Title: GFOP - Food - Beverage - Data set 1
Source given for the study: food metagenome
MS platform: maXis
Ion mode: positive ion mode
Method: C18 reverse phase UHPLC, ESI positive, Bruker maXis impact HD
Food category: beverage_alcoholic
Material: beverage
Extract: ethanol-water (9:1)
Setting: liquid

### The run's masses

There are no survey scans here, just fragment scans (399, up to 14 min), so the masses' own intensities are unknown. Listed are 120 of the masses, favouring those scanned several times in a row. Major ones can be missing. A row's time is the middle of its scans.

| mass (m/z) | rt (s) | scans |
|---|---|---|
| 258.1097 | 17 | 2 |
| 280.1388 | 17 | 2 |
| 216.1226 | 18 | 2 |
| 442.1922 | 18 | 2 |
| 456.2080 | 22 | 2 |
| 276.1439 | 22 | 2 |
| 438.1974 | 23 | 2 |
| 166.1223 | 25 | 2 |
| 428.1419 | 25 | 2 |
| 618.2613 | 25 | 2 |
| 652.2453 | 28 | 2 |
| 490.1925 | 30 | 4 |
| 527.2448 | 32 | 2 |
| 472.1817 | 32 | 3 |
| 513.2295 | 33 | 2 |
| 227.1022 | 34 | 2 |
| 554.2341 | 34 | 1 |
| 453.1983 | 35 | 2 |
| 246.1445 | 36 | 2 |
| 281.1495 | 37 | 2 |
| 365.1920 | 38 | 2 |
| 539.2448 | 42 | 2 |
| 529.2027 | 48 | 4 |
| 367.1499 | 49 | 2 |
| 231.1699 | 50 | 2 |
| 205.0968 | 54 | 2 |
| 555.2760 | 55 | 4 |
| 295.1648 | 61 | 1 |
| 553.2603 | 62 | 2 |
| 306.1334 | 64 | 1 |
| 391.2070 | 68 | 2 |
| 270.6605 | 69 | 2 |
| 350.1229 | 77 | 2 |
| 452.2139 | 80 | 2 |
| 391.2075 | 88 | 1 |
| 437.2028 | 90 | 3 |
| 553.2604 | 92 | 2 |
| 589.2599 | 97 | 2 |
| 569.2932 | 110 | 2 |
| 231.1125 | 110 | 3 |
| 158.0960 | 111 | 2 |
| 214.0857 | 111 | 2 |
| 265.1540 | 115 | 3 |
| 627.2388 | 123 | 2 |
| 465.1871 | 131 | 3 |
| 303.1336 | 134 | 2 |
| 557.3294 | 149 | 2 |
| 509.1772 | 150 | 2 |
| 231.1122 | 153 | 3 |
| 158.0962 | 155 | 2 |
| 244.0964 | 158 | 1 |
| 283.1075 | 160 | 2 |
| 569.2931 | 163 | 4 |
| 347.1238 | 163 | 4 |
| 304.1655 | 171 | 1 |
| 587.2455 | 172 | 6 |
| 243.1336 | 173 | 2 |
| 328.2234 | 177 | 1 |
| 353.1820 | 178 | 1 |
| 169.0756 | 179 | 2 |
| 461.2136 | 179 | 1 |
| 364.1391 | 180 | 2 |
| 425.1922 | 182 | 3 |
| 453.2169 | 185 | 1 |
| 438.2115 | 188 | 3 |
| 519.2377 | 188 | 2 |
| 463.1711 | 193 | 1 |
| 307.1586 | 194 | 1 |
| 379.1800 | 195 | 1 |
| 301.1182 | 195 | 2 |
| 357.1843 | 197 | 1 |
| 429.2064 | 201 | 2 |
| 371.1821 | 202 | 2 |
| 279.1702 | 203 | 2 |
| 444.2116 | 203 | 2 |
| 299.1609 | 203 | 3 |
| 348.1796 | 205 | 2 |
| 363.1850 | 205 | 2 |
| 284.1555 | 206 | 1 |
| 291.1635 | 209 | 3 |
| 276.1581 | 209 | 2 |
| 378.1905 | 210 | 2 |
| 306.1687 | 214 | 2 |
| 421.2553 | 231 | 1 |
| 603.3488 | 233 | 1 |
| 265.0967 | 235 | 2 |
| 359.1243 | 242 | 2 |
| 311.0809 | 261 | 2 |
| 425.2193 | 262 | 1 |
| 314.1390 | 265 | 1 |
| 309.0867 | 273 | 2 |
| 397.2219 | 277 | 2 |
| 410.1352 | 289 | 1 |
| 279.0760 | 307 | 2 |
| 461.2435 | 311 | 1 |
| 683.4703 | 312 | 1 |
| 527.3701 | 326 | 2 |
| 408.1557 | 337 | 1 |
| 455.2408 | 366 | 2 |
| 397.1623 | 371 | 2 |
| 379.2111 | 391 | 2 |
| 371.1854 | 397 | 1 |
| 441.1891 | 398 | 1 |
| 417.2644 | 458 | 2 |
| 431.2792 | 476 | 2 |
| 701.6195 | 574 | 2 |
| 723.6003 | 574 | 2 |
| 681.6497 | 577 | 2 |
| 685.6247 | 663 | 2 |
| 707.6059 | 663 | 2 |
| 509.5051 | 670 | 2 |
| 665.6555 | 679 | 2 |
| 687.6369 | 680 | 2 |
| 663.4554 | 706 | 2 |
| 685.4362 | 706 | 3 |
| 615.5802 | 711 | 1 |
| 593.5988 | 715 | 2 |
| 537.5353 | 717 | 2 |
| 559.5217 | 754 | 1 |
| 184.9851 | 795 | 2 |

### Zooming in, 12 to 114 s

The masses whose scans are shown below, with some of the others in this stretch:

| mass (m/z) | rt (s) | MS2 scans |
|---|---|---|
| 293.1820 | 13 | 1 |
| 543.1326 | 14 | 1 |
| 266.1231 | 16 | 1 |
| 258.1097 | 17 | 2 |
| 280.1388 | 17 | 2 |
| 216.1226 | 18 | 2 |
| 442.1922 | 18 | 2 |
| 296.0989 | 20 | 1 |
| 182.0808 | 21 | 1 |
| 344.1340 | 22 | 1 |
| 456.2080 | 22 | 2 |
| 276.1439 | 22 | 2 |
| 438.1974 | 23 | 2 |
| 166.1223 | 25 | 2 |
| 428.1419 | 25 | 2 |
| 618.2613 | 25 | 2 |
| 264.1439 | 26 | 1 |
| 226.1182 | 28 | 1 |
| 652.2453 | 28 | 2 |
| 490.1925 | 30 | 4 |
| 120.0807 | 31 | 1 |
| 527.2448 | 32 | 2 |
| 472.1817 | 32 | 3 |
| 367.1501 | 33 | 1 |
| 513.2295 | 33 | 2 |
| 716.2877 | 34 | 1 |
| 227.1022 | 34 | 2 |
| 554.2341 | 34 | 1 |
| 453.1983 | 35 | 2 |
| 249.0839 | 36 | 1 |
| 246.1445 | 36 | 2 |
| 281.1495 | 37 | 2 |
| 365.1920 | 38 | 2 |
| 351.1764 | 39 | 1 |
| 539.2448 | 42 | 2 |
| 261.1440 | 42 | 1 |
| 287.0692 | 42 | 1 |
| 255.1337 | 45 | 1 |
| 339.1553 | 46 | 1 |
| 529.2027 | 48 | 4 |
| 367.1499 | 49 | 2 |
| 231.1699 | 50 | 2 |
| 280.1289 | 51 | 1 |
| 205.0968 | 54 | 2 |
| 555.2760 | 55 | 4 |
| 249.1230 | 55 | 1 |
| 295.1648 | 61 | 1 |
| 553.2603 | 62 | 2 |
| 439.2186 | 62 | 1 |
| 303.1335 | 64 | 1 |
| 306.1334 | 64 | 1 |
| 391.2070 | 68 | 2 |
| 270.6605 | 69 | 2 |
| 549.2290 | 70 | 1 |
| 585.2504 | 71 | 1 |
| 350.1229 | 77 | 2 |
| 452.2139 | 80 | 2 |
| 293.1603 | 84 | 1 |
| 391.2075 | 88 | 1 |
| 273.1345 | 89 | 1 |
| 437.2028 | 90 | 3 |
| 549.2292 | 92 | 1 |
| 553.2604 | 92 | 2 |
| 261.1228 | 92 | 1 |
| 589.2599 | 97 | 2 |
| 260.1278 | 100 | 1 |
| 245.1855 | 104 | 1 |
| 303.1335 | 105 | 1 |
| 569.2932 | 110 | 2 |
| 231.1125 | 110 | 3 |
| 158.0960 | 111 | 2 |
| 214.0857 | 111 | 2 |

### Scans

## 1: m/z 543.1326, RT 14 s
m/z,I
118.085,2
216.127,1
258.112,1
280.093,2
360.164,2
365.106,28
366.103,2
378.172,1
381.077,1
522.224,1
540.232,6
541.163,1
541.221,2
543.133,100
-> Ion C21H28NaO15+, likely [M+Na]+ of C21H28O15; structure open. A better scan would help confirm this.
Fragment ions:
m/z 381.077 C15H18NaO10+
m/z 543.133 precursor

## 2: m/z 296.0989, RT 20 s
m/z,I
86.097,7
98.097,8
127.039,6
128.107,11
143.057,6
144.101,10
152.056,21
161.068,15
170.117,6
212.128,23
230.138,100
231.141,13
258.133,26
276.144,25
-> Fragments with one fitting formula: 98.097 C6H12N+, 86.097 C5H12N+. Tentative formulas, best first: C11H22NO4S2+, score 0.45. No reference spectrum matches.

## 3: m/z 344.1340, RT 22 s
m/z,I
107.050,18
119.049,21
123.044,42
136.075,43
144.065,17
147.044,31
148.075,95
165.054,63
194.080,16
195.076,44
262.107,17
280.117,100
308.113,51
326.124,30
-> [M+H]+ of C15H21NO8; probably N-Fructosyl tyrosine, O=C(O)C(Cc1ccc(O)cc1)NCC1(O)OC(CO)C(O)C1O or a near isomer. Class: Carboxylic acids and derivatives.
Fragment ions:
m/z 107.050 C7H7O+
m/z 119.049 C8H7O+
m/z 123.044 C7H7O2+
m/z 136.075 C8H10NO+
m/z 144.065 C6H10NO3+
m/z 147.044 C9H7O2+
m/z 148.075 C9H10NO+
m/z 165.054 C9H9O3+
m/z 194.080 C10H12NO3+
m/z 262.107 C14H16NO4+
m/z 280.117 C14H18NO5+ (loss of CH2O2 + H2O)
m/z 308.113 C15H18NO6+ (loss of 2 H2O)
m/z 326.124 C15H20NO7+ (loss of H2O)
Structure candidates for C15H21NO8 [M+H]+, most likely first:
0.16 N-(1-deoxy-fructopyranos-1-yl)-tyrosine betaine, O=C(O)C(Cc1ccc(O)cc1)NCC1(O)OCC(O)C(O)C1O
0.16 N-Fructosyl tyrosine, O=C(O)C(Cc1ccc(O)cc1)NCC1(O)OC(CO)C(O)C1O
0.04 O=C(O)C(Cc1ccc(O)cc1)NCC(=O)C(O)C(O)C(O)CO
0.64 other

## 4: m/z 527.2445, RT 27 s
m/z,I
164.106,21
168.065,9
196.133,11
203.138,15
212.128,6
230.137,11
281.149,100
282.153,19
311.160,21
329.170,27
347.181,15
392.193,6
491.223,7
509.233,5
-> Tentative composition C21H39N2O13+. A better scan would help confirm this.
Fragment ions:
m/z 164.106 C10H14NO+
m/z 168.065 C8H10NO3+
m/z 196.133 C11H18NO2+
m/z 203.138 C9H19N2O3+
m/z 212.128 C11H18NO3+
m/z 230.137 C11H20NO4+
m/z 281.149 C14H21N2O4+
m/z 329.170 C15H25N2O6+
m/z 347.181 C15H27N2O7+
m/z 392.193 C17H30NO9+
m/z 491.223 C21H35N2O11+ (loss of 2 H2O)
m/z 509.233 C21H37N2O12+ (loss of H2O)

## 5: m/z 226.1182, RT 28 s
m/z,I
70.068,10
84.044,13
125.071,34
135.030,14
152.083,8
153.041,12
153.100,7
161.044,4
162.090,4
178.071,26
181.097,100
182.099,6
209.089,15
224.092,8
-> Ion C10H16N3O3+, likely [M+H]+ of C10H15N3O3; structure open. A better scan would help confirm this.
Fragment ions:
m/z 84.044 C4H6NO+
m/z 125.071 C6H9N2O+
m/z 152.083 C7H10N3O+ (loss of C3H6O2)
m/z 153.041 C7H7NO3+•
m/z 181.097 C9H13N2O2+ (loss of CH3NO)

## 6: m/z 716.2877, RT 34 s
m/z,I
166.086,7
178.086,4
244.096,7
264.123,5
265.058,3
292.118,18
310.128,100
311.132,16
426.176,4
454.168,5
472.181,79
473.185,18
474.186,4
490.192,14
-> Tentative formulas, best first: C34H47NNaO14+, score 0.09. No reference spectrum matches.

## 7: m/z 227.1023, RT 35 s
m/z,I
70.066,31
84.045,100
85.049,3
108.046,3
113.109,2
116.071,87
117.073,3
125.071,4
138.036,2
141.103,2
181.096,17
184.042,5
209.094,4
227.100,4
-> Ion formula C10H15N2O4+; adduct and structure open. Class: Carboxylic acids and derivatives. A better scan would help confirm this.
Fragment ions:
m/z 84.045 C4H6NO+
m/z 116.071 C5H10NO2+
m/z 181.096 C9H13N2O2+ (loss of CH2O2)
m/z 227.100 precursor

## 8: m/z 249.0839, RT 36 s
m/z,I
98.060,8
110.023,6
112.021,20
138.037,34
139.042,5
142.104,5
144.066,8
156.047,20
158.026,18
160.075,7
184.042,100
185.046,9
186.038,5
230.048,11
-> Ion formula C10H14N2NaO4+; adduct and structure open. This ion alone may not settle the call. Some main peaks are unassigned, so the spectrum may be mixed.

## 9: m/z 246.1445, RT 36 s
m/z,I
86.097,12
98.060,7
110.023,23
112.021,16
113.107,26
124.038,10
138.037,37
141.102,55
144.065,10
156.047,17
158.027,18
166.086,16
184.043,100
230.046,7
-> Ion formula C10H20N3O4+; adduct and structure open. A better scan would help confirm this. Some main peaks are unassigned, so the spectrum may be mixed.

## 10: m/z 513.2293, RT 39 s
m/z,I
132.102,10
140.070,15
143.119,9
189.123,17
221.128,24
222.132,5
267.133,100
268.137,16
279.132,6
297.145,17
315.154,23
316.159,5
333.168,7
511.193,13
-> Ion C20H37N2O13+, likely [M+H]+ of C20H36N2O13; structure open.
Fragment ions:
m/z 132.102 C6H14NO2+
m/z 140.070 C7H10NO2+
m/z 143.119 C7H15N2O+
m/z 189.123 C8H17N2O3+
m/z 221.128 C12H17N2O2+
m/z 267.133 C13H19N2O4+
m/z 279.132 C14H19N2O4+
m/z 315.154 C14H23N2O6+
m/z 333.168 C19H25O5+

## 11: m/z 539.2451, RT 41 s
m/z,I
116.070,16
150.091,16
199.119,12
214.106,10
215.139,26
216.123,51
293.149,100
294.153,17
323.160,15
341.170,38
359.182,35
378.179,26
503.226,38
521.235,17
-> Ion C22H39N2O13+, likely [M+H]+ of C22H38N2O13; structure open.
Fragment ions:
m/z 116.070 C5H10NO2+
m/z 150.091 C9H12NO+
m/z 215.139 C10H19N2O3+
m/z 216.123 C10H18NO4+
m/z 293.149 C15H21N2O4+
m/z 341.170 C16H25N2O6+
m/z 359.182 C16H27N2O7+
m/z 378.179 C19H26N2O6+•
m/z 503.226 C22H35N2O11+ (loss of 2 H2O)
m/z 521.235 C22H37N2O12+ (loss of H2O)

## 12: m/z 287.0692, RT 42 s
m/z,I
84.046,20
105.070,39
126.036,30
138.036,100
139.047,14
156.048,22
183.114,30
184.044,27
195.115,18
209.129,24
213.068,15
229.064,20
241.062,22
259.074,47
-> Tentative composition C11H15N2O5S+.
Fragment ions:
m/z 105.070 C8H9+
m/z 126.036 C6H8NS+
m/z 138.036 C7H8NS+
m/z 156.048 C7H10NOS+
m/z 183.114 C9H15N2O2+
m/z 184.044 C8H10NO2S+
m/z 213.068 C9H13N2O2S+ (loss of C2H2O3)
m/z 229.064 C9H13N2O3S+ (loss of C2H2O2)
m/z 259.074 C10H15N2O4S+ (loss of CO)

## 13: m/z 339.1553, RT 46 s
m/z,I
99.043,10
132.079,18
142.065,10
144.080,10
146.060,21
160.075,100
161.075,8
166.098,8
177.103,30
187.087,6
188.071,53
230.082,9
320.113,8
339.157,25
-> Tentative composition C16H23N2O6+.
Fragment ions:
m/z 99.043 C5H7O2+
m/z 142.065 C10H8N+
m/z 144.080 C10H10N+
m/z 146.060 C9H8NO+
m/z 160.075 C10H10NO+
m/z 177.103 C10H13N2O+
m/z 187.087 C11H11N2O+
m/z 188.071 C11H10NO2+
m/z 230.082 C13H12NO3+
m/z 339.157 precursor

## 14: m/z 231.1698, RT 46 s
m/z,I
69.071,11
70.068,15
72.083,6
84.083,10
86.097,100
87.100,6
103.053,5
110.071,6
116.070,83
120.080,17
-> Tentatively H-Ile-Val-OH, CCC(C)C(N)C(=O)NC(C(=O)O)C(C)C or a related isomer (C11H22N2O3, [M+H]+).
Fragment ions:
m/z 86.097 C5H12N+
m/z 103.053 C8H7+
m/z 116.070 C5H10NO2+
m/z 120.080 C8H10N+
Structure candidates for C11H22N2O3 [M+H]+, most likely first:
0.11 H-Ile-Val-OH, CCC(C)C(N)C(=O)NC(C(=O)O)C(C)C
0.09 Leucylvaline, CC(C)CC(N)C(=O)NC(C(=O)O)C(C)C
0.80 other

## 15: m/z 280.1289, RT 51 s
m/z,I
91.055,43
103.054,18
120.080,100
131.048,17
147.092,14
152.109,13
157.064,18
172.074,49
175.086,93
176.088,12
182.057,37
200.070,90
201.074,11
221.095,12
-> [M+H]+ of C13H17N3O4; probably asparaginyl-phenylalanine, NC(=O)CC(N)C(=O)NC(Cc1ccccc1)C(=O)O or a near isomer.
Fragment ions:
m/z 91.055 C7H7+
m/z 103.054 C8H7+
m/z 120.080 C8H10N+
m/z 131.048 C9H7O+
m/z 147.092 C9H11N2+
m/z 157.064 C9H7N3+•
m/z 175.086 C10H11N2O+
m/z 182.057 C9H10O4+•
m/z 200.070 C12H10NO2+

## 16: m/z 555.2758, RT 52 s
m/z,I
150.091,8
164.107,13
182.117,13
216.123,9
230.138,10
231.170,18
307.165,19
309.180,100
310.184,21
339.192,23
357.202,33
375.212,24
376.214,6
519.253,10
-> Precursor loses C6H12O6 to 375.212, C12H20O10 to 231.170. No formula scored well. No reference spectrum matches.

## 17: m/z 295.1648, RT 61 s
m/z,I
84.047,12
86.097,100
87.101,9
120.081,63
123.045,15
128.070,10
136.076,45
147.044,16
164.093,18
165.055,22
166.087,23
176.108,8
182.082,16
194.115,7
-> Ion C15H23N2O4+, likely [M+H]+ of C15H22N2O4; structure open.
Fragment ions:
m/z 86.097 C5H12N+
m/z 120.081 C8H10N+
m/z 123.045 C7H7O2+
m/z 128.070 C6H10NO2+
m/z 136.076 C8H10NO+
m/z 147.044 C9H7O2+
m/z 164.093 C9H12N2O+•
m/z 165.055 C9H9O3+
m/z 166.087 C9H12NO2+
m/z 182.082 C9H12NO3+
Structure candidates for C15H22N2O4 [M+H]+, most likely first:
0.19 H-Leu-Tyr-OH, CC(C)CC(N)C(=O)NC(Cc1ccc(O)cc1)C(=O)O
0.06 Ile-Tyr, CCC(C)C(N)C(=O)NC(Cc1ccc(O)cc1)C(=O)O
0.75 other

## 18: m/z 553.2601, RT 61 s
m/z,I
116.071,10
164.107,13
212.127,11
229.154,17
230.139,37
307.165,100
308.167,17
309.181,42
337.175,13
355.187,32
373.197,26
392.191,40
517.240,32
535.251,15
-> Tentative composition C23H41N2O13+.
Fragment ions:
m/z 116.071 C5H10NO2+
m/z 164.107 C10H14NO+
m/z 212.127 C11H18NO3+
m/z 229.154 C11H21N2O3+
m/z 230.139 C11H20NO4+
m/z 309.181 C16H25N2O4+
m/z 355.187 C17H27N2O6+
m/z 373.197 C17H29N2O7+
m/z 392.191 C17H30NO9+
m/z 517.240 C23H37N2O11+ (loss of 2 H2O)
m/z 535.251 C23H39N2O12+ (loss of H2O)

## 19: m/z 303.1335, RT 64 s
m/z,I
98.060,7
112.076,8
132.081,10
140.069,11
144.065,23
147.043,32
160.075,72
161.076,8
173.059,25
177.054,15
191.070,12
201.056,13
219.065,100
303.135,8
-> Ion C16H19N2O4+, likely [M+H]+ of C16H18N2O4; structure open.
Fragment ions:
m/z 98.060 C5H8NO+
m/z 112.076 C6H10NO+
m/z 132.081 C9H10N+
m/z 144.065 C6H10NO3+
m/z 147.043 C9H7O2+
m/z 160.075 C10H10NO+
m/z 173.059 C11H9O2+
m/z 177.054 C10H9O3+
m/z 191.070 C11H11O3+
m/z 201.056 C12H9O3+
m/z 219.065 C12H11O4+ (loss of C4H8N2)
m/z 303.135 precursor

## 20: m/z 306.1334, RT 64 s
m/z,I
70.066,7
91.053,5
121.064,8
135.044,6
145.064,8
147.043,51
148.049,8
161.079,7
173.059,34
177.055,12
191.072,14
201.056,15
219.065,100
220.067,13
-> Ion C16H20NO5+, likely [M+H]+ of C16H19NO5; structure open.
Fragment ions:
m/z 91.053 C7H7+
m/z 121.064 C8H9O+
m/z 135.044 C8H7O2+
m/z 145.064 C10H9O+
m/z 173.059 C11H9O2+
m/z 177.055 C10H9O3+
m/z 191.072 C14H9N+•
m/z 219.065 C12H11O4+ (loss of C4H9NO)

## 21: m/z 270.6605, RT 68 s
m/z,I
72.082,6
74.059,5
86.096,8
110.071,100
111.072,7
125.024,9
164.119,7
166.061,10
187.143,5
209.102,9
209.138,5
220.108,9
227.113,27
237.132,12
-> No formula scored well. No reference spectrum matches.

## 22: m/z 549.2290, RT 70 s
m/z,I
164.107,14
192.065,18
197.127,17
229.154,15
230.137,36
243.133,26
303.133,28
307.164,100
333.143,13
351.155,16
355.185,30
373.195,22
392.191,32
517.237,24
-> Precursor loses C6H8O6 to 373.195. No formula scored well. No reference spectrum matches.

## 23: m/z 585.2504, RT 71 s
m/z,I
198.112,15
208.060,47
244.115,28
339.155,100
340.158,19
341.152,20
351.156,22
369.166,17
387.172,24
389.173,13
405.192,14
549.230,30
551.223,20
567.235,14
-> Ion C23H41N2O15+, likely [M+H]+ of C23H40N2O15; structure open.
Fragment ions:
m/z 198.112 C10H16NO3+
m/z 208.060 C10H10NO4+
m/z 389.173 C20H25N2O6+
m/z 405.192 C22H29O7+
m/z 549.230 C23H37N2O13+ (loss of 2 H2O)
m/z 551.223 C23H37NO14+•

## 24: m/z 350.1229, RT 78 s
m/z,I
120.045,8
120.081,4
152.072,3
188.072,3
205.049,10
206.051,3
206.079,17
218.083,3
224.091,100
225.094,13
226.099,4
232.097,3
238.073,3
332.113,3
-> Ion C17H20NO7+, likely [M+H]+ of C17H19NO7; structure open.
Fragment ions:
m/z 120.045 C7H6NO+
m/z 205.049 C11H9O4+
m/z 224.091 C11H14NO4+

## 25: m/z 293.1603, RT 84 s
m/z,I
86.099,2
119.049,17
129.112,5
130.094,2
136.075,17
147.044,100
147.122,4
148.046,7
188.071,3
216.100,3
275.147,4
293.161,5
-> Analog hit: Coumaroyl agmatine | NC(N)=NCCCCNC(=O)C=Cc1ccc(O)cc1 | [M+H]+ | delta +15.9949 | +O. That gives C14H20N4O3 ([M+H]+). Most simply an extra oxygen (hydroxylated or oxidized form), position undetermined. The link is tentative.
Fragment ions:
m/z 119.049 C8H7O+
m/z 147.044 C9H7O2+
m/z 293.161 precursor

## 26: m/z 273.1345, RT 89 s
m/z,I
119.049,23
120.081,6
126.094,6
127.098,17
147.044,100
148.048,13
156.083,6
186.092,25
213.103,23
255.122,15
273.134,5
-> Ion C14H17N4O2+, likely [M+H]+ of C14H16N4O2; structure open.
Fragment ions:
m/z 119.049 C8H7O+
m/z 120.081 C8H10N+
m/z 127.098 C5H11N4+
m/z 147.044 C9H7O2+
m/z 186.092 C12H12NO+ (loss of C2H5N3O)
m/z 213.103 C13H13N2O+ (loss of CH4N2O)
m/z 255.122 C14H15N4O+ (loss of H2O)
m/z 273.134 precursor

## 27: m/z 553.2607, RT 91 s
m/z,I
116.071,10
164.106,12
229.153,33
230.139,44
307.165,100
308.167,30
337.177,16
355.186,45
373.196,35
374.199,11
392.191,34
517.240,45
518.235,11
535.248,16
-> Tentative composition C23H41N2O13+.
Fragment ions:
m/z 116.071 C5H10NO2+
m/z 164.106 C10H14NO+
m/z 229.153 C11H21N2O3+
m/z 230.139 C11H20NO4+
m/z 355.186 C17H27N2O6+
m/z 373.196 C17H29N2O7+
m/z 392.191 C17H30NO9+
m/z 517.240 C23H37N2O11+ (loss of 2 H2O)
m/z 535.248 C23H39N2O12+ (loss of H2O)

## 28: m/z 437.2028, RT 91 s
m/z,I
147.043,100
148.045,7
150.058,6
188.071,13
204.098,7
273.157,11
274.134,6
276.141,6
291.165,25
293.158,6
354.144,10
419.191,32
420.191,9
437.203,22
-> Tentative composition C20H29N4O7+.
Fragment ions:
m/z 147.043 C9H7O2+
m/z 188.071 C11H10NO2+
m/z 204.098 C7H14N3O4+
m/z 274.134 C18H16N3+
m/z 291.165 C11H23N4O5+
m/z 354.144 C19H20N3O4+
m/z 419.191 C20H27N4O6+ (loss of H2O)
m/z 437.203 precursor

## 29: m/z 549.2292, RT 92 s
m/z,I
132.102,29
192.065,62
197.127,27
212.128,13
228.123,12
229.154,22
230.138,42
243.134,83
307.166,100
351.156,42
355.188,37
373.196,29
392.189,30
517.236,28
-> Precursor loses C6H8O6 to 373.196. Fragments with one fitting formula: 132.102 C6H14NO2+. Tentative formulas, best first: C23H37N2O13+, score 0.13. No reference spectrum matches.

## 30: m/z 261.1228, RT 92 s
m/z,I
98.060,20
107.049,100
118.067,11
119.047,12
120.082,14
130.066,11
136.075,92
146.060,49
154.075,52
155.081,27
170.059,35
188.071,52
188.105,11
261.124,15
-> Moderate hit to cyclo(tyrosyl-prolyl), C1(O)=NC(Cc2ccc(O)cc2)C(=O)N2CCCC12; C14H16N2O3 as [M+H]+. The formula is firmer than the structure.
Fragment ions:
m/z 98.060 C5H8NO+
m/z 107.049 C7H7O+
m/z 136.075 C8H10NO+
m/z 154.075 C7H10N2O2+•
m/z 155.081 C7H11N2O2+
m/z 261.124 precursor

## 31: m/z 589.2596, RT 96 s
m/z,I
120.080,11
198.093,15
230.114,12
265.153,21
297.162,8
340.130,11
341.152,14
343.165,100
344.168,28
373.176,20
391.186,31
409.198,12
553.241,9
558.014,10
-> Tentative composition C26H41N2O13+.

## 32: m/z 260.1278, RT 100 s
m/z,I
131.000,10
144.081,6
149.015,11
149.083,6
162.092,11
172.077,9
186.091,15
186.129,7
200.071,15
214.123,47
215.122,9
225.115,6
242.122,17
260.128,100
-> Ion C15H18NO3+, likely [M+H]+ of C15H17NO3; structure open.
Fragment ions:
m/z 144.081 C10H10N+
m/z 149.083 C9H11NO+•
m/z 162.092 C10H12NO+ (loss of C5H6O2)
m/z 186.091 C12H12NO+ (loss of C3H6O2)
m/z 186.129 C13H16N+ (loss of C2H2O3)
m/z 200.071 C12H10NO2+ (loss of C3H8O)
m/z 214.123 C14H16NO+ (loss of CH2O2)
m/z 225.115 C15H15NO+•
m/z 260.128 precursor

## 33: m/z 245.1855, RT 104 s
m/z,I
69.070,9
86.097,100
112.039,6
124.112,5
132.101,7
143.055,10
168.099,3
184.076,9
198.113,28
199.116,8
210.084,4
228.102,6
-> Tentative composition C12H25N2O3+. A better scan would help confirm this.
Fragment ions:
m/z 69.070 C5H9+
m/z 86.097 C5H12N+
m/z 112.039 C5H6NO2+
m/z 124.112 C8H14N+
m/z 132.101 C6H14NO2+
Structure candidates for C12H24N2O3 [M+H]+, most likely first:
0.18 Leucylleucine, CC(C)CC(N)C(=O)NC(CC(C)C)C(=O)O
0.07 H-Ile-Leu-OH, CCC(C)C(N)C(=O)NC(CC(C)C)C(=O)O
0.05 H-Leu-Ile-OH, CCC(C)C(NC(=O)C(N)CC(C)C)C(=O)O
0.05 Isoleucylisoleucine, CCC(C)C(N)C(=O)NC(C(=O)O)C(C)CC
0.65 other

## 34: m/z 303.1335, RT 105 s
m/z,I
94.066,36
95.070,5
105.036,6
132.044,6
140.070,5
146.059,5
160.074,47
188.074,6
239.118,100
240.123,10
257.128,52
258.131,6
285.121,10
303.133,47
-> Ion formula C16H19N2O4+; adduct and structure open.
Fragment ions:
m/z 132.044 C8H6NO+
m/z 140.070 C7H10NO2+
m/z 239.118 C15H15N2O+ (loss of CH2O2 + H2O)
m/z 257.128 C15H17N2O2+ (loss of CH2O2)
m/z 303.133 precursor

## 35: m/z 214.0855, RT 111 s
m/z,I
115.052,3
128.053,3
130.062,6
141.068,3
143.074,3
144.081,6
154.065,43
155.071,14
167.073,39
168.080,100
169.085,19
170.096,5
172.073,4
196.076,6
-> Ion C13H12NO2+, likely [M+H]+ of C13H11NO2; structure open.
Fragment ions:
m/z 144.081 C10H10N+ (loss of C3H2O2)
m/z 154.065 C11H8N+ (loss of C2H4O2)
m/z 167.073 C12H9N+•
m/z 168.080 C12H10N+ (loss of CH2O2)
m/z 170.096 C12H12N+ (loss of CO2)
m/z 196.076 C13H10NO+ (loss of H2O)
Structure candidates for C13H11NO2 [M+H]+, most likely first:
0.05 5-(1H-indol-3-yl)penta-2,4-dienoic acid, O=C(O)C=CC=Cc1c[nH]c2ccccc12
0.05 2-(3H-pyrrolo[1,2-a]indol-3-yl)acetic acid, O=C(O)CC1C=Cn2c1cc1ccccc12
0.90 other

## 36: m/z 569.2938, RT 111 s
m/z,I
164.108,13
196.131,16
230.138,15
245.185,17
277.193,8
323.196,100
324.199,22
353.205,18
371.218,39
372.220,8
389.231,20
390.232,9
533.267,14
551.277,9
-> Precursor loses C6H12O6 to 389.231. Fragments with one fitting formula: 164.108 C10H14NO+. No formula scored well. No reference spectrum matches.

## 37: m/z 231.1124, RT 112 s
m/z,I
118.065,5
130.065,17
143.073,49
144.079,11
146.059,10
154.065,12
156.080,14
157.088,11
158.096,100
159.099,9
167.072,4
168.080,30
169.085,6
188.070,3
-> Putatively Tetrahydroharman-3-carboxylic acid (C13H14N2O2, [M+H]+): CC1NC(C(=O)O)Cc2c1[nH]c1ccccc21.
Fragment ions:
m/z 118.065 C8H8N+
m/z 130.065 C9H8N+ indolylmethyl (quinolinium)
m/z 143.073 C10H9N+•
m/z 146.059 C9H8NO+ (loss of C4H7NO)
m/z 154.065 C11H8N+ (loss of C2H7NO2)
m/z 156.080 C11H10N+ (loss of C2H5NO2)
m/z 157.088 C11H11N+•
m/z 158.096 C11H12N+ (loss of C2H3NO2)
m/z 168.080 C12H10N+ (loss of CH5NO2)
m/z 188.070 C11H10NO2+ (loss of C2H5N)

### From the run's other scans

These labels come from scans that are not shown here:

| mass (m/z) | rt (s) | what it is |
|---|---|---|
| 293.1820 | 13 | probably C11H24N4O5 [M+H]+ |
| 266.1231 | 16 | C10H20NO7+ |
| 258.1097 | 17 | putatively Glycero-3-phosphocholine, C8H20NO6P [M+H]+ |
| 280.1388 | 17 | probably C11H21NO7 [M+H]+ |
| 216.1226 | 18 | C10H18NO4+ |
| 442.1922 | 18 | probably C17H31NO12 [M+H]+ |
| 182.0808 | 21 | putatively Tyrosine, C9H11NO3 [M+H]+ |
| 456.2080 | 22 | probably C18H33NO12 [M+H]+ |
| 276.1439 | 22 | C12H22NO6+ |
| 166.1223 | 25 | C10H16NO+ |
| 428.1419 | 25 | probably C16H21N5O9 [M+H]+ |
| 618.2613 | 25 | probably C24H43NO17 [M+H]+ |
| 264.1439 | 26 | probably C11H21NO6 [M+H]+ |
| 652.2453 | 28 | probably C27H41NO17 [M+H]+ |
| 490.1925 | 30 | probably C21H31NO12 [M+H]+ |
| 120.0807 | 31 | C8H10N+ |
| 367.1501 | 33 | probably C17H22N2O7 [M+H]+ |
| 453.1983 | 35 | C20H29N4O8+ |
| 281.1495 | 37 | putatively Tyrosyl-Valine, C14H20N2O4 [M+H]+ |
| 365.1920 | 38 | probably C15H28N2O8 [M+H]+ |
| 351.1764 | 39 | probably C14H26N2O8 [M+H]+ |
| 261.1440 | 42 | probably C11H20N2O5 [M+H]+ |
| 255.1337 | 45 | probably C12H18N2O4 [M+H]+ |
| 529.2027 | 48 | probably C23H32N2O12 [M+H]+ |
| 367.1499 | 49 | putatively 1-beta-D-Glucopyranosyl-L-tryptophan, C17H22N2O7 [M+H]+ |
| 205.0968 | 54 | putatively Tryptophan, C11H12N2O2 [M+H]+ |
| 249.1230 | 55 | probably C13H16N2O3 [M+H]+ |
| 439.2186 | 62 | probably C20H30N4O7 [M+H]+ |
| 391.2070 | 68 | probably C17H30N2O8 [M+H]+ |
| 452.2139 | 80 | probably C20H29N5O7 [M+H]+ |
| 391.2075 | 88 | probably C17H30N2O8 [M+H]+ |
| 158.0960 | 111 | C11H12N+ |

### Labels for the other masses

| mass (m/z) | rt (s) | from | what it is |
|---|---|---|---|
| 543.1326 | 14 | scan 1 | probably C21H28O15 [M+Na]+ |
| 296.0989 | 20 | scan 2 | unlabelled |
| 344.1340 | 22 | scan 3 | likely N-Fructosyl tyrosine or an isomer, C15H21NO8 [M+H]+ |
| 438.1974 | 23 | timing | probably [M+H-H2O]+ of the molecule that gives 456.2080 (C18H33NO12) |
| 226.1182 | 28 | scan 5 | probably C10H15N3O3 [M+H]+ |
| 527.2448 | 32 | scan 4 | tentatively C21H39N2O13+ |
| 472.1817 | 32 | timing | probably [M+H-H2O]+ of the molecule that gives 490.1925 (C21H31NO12) |
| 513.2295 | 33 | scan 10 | probably C20H36N2O13 [M+H]+ |
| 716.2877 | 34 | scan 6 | unlabelled |
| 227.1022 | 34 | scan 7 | probably C10H15N2O4+ |
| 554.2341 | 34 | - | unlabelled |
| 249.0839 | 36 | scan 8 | probably C10H14N2NaO4+ (the spectrum may be mixed) |
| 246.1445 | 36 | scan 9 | probably C10H20N3O4+ (the spectrum may be mixed) |
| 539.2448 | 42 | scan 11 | probably C22H38N2O13 [M+H]+ |
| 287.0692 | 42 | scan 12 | tentatively C11H15N2O5S+ |
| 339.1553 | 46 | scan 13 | tentatively C16H23N2O6+ |
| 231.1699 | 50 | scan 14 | tentatively H-Ile-Val-OH or an isomer, C11H22N2O3 [M+H]+ |
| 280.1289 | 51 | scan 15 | likely asparaginyl-phenylalanine or an isomer, C13H17N3O4 [M+H]+ |
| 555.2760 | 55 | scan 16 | unlabelled |
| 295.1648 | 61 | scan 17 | probably C15H22N2O4 [M+H]+ |
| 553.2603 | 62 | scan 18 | tentatively C23H41N2O13+ |
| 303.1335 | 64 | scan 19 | probably C16H18N2O4 [M+H]+ |
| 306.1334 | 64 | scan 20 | probably C16H19NO5 [M+H]+ |
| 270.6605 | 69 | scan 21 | unlabelled |
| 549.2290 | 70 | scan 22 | unlabelled |
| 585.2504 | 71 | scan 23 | probably C23H40N2O15 [M+H]+ |
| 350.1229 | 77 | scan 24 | probably C17H19NO7 [M+H]+ |
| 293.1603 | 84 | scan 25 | probably C14H20N4O3 [M+H]+ |
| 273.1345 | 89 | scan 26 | probably C14H16N4O2 [M+H]+ |
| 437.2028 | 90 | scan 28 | tentatively C20H29N4O7+ |
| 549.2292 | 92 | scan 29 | unlabelled |
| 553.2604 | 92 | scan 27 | tentatively C23H41N2O13+ |
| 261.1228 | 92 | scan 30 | tentatively cyclo(tyrosyl-prolyl) or an isomer, C14H16N2O3 [M+H]+ |
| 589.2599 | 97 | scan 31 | tentatively C26H41N2O13+ |
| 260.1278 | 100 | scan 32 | probably C15H17NO3 [M+H]+ |
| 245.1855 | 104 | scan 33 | tentatively C12H25N2O3+ |
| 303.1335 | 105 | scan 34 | C16H19N2O4+ |
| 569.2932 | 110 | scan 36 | unlabelled |
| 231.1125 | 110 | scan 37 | putatively Tetrahydroharman-3-carboxylic acid, C13H14N2O2 [M+H]+ |
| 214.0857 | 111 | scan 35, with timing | probably [M+H-NH3]+ of the molecule that gives 231.1125 (putatively Tetrahydroharman-3-carboxylic acid) |

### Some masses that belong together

- At 22 s, 2 masses probably come from one molecule, C18H33NO12: 456.2080 [M+H]+ and 438.1974 [M+H-H2O]+.
- At 30 s, 2 masses probably come from one molecule, C21H31NO12: 490.1925 [M+H]+ and 472.1817 [M+H-H2O]+.
- At 110 s, 2 masses probably come from one molecule, putatively Tetrahydroharman-3-carboxylic acid (C13H14N2O2): 231.1125 [M+H]+ and 214.0857 [M+H-NH3]+.